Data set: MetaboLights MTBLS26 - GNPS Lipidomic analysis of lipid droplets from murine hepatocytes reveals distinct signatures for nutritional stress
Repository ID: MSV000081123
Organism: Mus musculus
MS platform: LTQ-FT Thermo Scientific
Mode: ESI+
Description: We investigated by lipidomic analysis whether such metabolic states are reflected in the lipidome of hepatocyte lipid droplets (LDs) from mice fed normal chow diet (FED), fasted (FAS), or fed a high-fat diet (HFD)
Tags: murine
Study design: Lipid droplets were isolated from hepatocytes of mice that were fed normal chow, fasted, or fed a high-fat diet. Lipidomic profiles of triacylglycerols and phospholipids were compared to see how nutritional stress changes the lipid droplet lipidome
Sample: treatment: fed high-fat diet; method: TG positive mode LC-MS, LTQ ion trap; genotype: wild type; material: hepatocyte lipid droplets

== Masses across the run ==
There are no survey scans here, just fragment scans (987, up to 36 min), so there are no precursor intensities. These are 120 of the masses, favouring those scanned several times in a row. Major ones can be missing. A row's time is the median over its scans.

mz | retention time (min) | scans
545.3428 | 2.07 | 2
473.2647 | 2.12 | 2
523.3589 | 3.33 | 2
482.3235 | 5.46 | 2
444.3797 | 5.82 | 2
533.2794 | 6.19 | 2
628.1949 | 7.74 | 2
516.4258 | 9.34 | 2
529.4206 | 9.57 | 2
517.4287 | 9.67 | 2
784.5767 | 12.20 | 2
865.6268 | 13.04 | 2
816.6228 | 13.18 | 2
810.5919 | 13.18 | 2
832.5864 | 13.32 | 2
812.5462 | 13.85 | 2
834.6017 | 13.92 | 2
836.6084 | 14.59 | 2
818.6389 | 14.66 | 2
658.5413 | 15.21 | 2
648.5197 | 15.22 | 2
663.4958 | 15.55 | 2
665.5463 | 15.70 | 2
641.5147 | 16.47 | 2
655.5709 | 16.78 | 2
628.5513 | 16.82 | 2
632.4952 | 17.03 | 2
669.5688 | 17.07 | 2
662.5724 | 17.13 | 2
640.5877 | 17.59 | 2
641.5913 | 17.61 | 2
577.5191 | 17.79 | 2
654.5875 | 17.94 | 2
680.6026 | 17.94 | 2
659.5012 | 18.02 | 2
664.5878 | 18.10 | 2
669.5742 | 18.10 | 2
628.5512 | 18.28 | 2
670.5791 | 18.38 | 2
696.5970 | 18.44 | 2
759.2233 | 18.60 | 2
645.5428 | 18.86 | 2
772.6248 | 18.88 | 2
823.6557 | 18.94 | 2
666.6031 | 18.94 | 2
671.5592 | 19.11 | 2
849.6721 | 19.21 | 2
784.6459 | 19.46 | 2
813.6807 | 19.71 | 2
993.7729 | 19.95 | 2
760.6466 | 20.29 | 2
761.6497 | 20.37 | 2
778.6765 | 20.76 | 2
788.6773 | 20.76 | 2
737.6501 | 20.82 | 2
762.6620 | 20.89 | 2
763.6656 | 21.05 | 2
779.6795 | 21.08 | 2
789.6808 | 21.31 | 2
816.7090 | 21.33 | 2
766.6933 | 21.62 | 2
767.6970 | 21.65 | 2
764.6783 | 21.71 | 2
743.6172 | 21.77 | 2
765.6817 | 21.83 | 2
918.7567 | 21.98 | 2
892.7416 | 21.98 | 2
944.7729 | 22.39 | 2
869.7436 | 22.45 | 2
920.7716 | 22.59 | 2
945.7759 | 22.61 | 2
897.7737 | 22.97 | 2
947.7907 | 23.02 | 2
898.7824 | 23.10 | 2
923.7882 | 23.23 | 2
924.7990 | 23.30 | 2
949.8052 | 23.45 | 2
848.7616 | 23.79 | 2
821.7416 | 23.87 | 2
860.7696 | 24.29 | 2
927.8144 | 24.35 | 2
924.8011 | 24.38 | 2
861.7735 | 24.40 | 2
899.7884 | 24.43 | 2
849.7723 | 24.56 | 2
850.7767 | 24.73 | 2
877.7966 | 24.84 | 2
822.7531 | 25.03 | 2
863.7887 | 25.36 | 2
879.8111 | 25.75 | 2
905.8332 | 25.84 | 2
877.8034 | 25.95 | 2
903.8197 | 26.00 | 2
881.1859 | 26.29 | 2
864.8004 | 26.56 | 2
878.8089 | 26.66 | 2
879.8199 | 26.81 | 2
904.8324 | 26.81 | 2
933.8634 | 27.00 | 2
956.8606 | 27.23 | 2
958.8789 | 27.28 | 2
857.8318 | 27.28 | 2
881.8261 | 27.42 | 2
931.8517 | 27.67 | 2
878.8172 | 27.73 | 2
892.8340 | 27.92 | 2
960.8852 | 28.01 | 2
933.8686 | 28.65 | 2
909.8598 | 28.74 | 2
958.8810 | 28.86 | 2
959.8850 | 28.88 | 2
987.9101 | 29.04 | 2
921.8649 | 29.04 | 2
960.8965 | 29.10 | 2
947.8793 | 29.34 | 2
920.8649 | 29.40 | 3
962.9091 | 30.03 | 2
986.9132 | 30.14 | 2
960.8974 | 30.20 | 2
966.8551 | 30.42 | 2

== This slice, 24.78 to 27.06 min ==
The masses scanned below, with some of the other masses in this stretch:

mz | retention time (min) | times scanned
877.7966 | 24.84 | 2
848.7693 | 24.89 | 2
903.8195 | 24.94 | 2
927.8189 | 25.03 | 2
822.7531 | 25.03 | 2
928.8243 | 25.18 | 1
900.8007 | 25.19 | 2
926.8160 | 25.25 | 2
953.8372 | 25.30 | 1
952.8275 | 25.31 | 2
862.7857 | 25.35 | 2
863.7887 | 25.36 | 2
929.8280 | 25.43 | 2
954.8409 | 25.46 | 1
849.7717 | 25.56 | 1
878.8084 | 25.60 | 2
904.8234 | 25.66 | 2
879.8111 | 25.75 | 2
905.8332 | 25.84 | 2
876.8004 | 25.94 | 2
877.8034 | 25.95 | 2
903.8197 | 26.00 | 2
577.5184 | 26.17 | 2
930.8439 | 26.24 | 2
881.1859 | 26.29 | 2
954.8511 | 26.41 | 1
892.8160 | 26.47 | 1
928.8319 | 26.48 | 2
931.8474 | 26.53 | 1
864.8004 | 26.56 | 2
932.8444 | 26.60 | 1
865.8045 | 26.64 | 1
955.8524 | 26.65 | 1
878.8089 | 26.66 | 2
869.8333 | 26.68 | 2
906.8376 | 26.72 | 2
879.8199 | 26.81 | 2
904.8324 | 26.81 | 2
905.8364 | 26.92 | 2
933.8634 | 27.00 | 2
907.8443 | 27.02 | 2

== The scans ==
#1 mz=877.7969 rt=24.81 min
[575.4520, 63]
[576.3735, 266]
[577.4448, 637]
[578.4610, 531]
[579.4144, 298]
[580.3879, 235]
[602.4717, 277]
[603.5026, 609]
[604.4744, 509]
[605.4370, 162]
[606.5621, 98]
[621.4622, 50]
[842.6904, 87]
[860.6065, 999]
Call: Best ion formula, uncertain: C55H106NO6+. What was isolated is the M+1 isotope of that ion.

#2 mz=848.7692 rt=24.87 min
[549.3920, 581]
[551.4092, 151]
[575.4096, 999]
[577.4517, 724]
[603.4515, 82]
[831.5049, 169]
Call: Best ion formula, uncertain: C53H102NO6+. Some main peaks are unassigned, so the spectrum may be mixed.

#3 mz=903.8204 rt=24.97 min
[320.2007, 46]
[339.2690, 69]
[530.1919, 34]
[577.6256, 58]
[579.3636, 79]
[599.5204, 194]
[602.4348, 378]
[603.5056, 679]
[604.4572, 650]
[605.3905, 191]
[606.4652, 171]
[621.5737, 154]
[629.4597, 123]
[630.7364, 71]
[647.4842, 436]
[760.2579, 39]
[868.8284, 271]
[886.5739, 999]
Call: Best ion formula, uncertain: C57H108NO6+. What was isolated is the M+1 isotope of that ion.

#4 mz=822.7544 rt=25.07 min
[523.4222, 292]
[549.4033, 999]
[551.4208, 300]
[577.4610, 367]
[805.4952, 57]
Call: Best ion formula, uncertain: C51H100NO6+. A better scan would help confirm this. Some main peaks are unassigned, so the spectrum may be mixed.

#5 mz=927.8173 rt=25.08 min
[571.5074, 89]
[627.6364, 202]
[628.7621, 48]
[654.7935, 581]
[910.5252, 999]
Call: Best ion formula, uncertain: C59H108NO6+. What was isolated is the M+1 isotope of that ion.

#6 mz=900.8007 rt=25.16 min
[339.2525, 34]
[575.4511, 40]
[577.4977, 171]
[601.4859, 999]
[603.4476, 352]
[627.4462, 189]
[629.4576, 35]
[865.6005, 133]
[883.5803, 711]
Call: C57H106NO6+; most likely C57H102O6 as [M+NH4]+. No structure assigned.

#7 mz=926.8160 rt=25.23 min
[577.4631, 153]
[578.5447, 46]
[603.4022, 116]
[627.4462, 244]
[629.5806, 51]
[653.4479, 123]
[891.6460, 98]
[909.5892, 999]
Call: Best ion formula, uncertain: C59H108NO6+. Some main peaks are unassigned, so the spectrum may be mixed.

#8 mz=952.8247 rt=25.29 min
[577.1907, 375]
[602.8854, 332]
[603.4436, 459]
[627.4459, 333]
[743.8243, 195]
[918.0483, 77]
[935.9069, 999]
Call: Best ion formula, uncertain: C61H110NO6+. A better scan would help confirm this. Some main peaks are unassigned, so the spectrum may be mixed.

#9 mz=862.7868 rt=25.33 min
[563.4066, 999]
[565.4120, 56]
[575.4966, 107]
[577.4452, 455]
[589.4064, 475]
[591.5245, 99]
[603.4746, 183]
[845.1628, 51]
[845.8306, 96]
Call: Best ion formula, uncertain: C54H104NO6+. Some main peaks are unassigned, so the spectrum may be mixed.

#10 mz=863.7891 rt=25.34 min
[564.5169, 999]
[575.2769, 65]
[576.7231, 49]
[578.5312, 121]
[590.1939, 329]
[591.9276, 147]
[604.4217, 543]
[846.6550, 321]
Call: Best ion formula, uncertain: C54H104NO6+. What was isolated is the M+1 isotope of that ion.

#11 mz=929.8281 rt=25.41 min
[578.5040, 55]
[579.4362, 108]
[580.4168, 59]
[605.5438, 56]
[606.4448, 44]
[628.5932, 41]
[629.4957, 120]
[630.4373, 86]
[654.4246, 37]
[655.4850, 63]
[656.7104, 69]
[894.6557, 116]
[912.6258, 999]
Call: Best ion formula, uncertain: C58H109N2O6+. Another ion of the same compound would help confirm this. Some main peaks are unassigned, so the spectrum may be mixed.

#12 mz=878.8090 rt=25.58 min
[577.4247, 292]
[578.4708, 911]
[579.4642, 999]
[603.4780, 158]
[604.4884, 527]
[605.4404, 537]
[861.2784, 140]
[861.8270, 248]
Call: Composition C55H108NO6+; not identified further. A better scan would help confirm this. Some main peaks are unassigned, so the spectrum may be mixed.

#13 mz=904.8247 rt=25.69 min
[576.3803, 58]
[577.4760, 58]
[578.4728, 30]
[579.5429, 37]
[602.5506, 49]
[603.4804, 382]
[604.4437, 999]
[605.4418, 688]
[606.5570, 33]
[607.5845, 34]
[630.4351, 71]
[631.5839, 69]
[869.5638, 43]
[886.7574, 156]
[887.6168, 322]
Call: Best ion formula, uncertain: C57H110NO6+. A better scan would help confirm this. Some main peaks are unassigned, so the spectrum may be mixed.

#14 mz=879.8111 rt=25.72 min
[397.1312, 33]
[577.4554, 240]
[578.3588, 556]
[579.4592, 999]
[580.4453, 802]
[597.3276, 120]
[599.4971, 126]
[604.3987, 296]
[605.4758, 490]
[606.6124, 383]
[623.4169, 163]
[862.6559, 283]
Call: Best ion formula, uncertain: C55H108NO6+. What was isolated is the M+1 isotope of that ion.

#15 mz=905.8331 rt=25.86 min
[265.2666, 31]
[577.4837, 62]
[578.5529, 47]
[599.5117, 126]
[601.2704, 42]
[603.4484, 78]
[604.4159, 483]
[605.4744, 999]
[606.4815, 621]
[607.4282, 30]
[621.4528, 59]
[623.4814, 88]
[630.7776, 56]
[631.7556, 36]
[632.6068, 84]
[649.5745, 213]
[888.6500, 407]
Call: Best ion formula, uncertain: C57H110NO6+. What was isolated is the M+1 isotope of that ion.

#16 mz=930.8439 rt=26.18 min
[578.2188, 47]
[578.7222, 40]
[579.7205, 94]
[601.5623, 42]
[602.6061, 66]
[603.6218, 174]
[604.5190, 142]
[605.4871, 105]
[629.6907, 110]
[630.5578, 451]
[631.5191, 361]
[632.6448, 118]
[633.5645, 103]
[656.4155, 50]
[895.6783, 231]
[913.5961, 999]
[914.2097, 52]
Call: Best ion formula, uncertain: C59H112NO6+. Some main peaks are unassigned, so the spectrum may be mixed.

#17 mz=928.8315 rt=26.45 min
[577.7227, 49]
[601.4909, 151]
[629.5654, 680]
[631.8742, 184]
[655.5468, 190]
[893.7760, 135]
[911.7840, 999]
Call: Best ion formula, uncertain: C59H110NO6+. Some main peaks are unassigned, so the spectrum may be mixed.

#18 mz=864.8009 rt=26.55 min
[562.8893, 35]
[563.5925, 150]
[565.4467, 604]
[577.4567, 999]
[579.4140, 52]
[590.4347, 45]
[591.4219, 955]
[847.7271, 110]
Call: Best ion formula, uncertain: C54H106NO6+. A better scan would help confirm this. Some main peaks are unassigned, so the spectrum may be mixed.

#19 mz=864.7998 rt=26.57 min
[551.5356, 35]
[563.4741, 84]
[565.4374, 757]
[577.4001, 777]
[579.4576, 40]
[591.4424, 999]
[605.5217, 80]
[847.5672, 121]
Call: Composition C54H106NO6+; not identified further. A better scan would help confirm this. Some main peaks are unassigned, so the spectrum may be mixed.

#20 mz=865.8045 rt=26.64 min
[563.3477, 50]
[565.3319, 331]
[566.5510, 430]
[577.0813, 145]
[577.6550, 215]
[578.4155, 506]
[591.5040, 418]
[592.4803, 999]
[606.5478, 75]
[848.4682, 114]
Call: Best ion formula, uncertain: C53H105N2O6+. Another ion of the same compound would help confirm this. Some main peaks are unassigned, so the spectrum may be mixed.

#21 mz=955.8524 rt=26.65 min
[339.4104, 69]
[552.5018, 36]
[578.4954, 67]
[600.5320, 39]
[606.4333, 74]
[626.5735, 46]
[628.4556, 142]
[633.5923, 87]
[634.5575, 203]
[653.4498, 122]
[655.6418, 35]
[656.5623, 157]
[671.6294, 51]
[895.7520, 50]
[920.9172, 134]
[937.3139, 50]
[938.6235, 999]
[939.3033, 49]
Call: Best ion formula, uncertain: C61H112NO6+. What was isolated is the M+1 isotope of that ion.

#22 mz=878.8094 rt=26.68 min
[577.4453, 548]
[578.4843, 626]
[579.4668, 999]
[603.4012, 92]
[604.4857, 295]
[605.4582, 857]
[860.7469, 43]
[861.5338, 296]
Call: Best ion formula, uncertain: C55H106NO6+. What was isolated is the M+2 isotope of that ion.

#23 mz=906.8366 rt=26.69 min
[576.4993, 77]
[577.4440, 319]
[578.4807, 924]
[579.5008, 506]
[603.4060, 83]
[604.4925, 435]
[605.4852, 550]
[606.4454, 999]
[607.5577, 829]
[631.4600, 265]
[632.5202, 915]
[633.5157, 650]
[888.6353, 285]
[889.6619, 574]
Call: Best ion formula, uncertain: C57H110NO6+. What was isolated is the M+2 isotope of that ion.

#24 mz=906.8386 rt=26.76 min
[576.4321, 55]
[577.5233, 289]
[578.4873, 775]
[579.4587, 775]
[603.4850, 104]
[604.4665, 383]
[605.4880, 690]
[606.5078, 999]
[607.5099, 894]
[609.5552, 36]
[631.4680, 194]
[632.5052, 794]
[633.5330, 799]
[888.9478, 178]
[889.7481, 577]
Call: Best ion formula, uncertain: C57H112NO6+. A better scan would help confirm this. Some main peaks are unassigned, so the spectrum may be mixed.

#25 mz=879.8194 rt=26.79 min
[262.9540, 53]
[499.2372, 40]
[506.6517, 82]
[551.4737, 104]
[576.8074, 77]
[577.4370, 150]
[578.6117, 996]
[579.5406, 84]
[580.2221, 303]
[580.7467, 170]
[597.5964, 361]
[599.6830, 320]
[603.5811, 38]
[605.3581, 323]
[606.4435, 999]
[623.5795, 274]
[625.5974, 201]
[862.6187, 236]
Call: Best ion formula, uncertain: C55H108NO6+. What was isolated is the M+1 isotope of that ion.

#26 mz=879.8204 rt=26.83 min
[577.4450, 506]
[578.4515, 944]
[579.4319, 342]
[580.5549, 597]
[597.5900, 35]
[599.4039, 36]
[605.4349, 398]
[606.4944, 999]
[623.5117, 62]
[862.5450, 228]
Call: Best ion formula, uncertain: C55H108NO6+. What was isolated is the M+1 isotope of that ion.

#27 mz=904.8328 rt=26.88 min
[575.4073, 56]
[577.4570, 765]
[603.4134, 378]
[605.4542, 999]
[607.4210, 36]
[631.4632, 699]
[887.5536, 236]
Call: Composition C57H110NO6+; not identified further. A better scan would help confirm this. Some main peaks are unassigned, so the spectrum may be mixed.

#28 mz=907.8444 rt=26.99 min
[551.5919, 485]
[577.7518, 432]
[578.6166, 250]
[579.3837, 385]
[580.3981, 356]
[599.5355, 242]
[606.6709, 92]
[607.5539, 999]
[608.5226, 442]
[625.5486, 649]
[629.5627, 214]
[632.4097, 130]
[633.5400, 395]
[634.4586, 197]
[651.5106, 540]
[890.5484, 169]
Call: Best ion formula, uncertain: C57H112NO6+. What was isolated is the M+1 isotope of that ion.

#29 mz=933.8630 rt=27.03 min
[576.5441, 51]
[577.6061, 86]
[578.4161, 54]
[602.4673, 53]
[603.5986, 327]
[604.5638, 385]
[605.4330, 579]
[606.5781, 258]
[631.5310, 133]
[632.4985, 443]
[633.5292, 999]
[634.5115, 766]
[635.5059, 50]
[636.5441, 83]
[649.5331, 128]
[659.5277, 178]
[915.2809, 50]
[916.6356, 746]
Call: Best ion formula, uncertain: C58H113N2O6+. Another ion of the same compound would help confirm this. Estimated probability 0.66.
Annotated peaks: 606.5781 = C39H76NO3+; 604.5638 = C39H74NO3+; 577.6061 = C38H77N2O+

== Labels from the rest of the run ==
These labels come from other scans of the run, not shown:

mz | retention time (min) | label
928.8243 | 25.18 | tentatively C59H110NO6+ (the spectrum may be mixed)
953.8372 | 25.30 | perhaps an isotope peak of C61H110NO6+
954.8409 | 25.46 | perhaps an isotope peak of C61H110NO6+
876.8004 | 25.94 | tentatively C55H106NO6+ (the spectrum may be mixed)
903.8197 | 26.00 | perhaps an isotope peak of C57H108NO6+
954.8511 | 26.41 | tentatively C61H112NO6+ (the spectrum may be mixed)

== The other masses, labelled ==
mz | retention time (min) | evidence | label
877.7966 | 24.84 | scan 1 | perhaps an isotope peak of C55H106NO6+
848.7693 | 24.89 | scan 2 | tentatively C53H102NO6+ (the spectrum may be mixed)
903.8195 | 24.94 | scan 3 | perhaps an isotope peak of C57H108NO6+
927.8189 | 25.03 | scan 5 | perhaps an isotope peak of C59H108NO6+
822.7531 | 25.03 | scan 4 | tentatively C51H100NO6+ (the spectrum may be mixed)
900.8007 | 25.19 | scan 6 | probably C57H102O6 [M+NH4]+
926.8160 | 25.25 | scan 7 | tentatively C59H108NO6+ (the spectrum may be mixed)
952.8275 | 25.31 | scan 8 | tentatively C61H110NO6+ (the spectrum may be mixed)
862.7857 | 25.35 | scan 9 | tentatively C54H104NO6+ (the spectrum may be mixed)
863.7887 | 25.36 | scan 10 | perhaps an isotope peak of C54H104NO6+
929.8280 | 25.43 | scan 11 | tentatively C58H109N2O6+ (the spectrum may be mixed)
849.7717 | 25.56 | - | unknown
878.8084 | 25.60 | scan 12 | probably C55H108NO6+ (the spectrum may be mixed)
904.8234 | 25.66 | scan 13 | tentatively C57H110NO6+ (the spectrum may be mixed)
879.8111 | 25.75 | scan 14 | perhaps an isotope peak of C55H108NO6+
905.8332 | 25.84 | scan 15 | perhaps an isotope peak of C57H110NO6+
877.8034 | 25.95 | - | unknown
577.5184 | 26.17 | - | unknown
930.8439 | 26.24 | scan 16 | tentatively C59H112NO6+ (the spectrum may be mixed)
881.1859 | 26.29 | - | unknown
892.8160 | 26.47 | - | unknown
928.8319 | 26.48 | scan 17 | tentatively C59H110NO6+ (the spectrum may be mixed)
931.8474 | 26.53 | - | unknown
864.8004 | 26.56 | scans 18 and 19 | tentatively C54H106NO6+ (the spectrum may be mixed)
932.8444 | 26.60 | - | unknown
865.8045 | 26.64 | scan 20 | tentatively C53H105N2O6+ (the spectrum may be mixed)
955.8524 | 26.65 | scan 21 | perhaps an isotope peak of C61H112NO6+
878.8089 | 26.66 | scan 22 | perhaps an isotope peak of C55H106NO6+
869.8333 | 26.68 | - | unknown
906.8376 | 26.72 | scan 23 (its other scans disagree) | perhaps an isotope peak of C57H110NO6+
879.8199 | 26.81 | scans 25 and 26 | perhaps an isotope peak of C55H108NO6+
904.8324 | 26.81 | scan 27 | probably C57H110NO6+ (the spectrum may be mixed)
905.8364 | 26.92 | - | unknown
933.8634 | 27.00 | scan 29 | tentatively C58H113N2O6+
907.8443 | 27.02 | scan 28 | perhaps an isotope peak of C57H112NO6+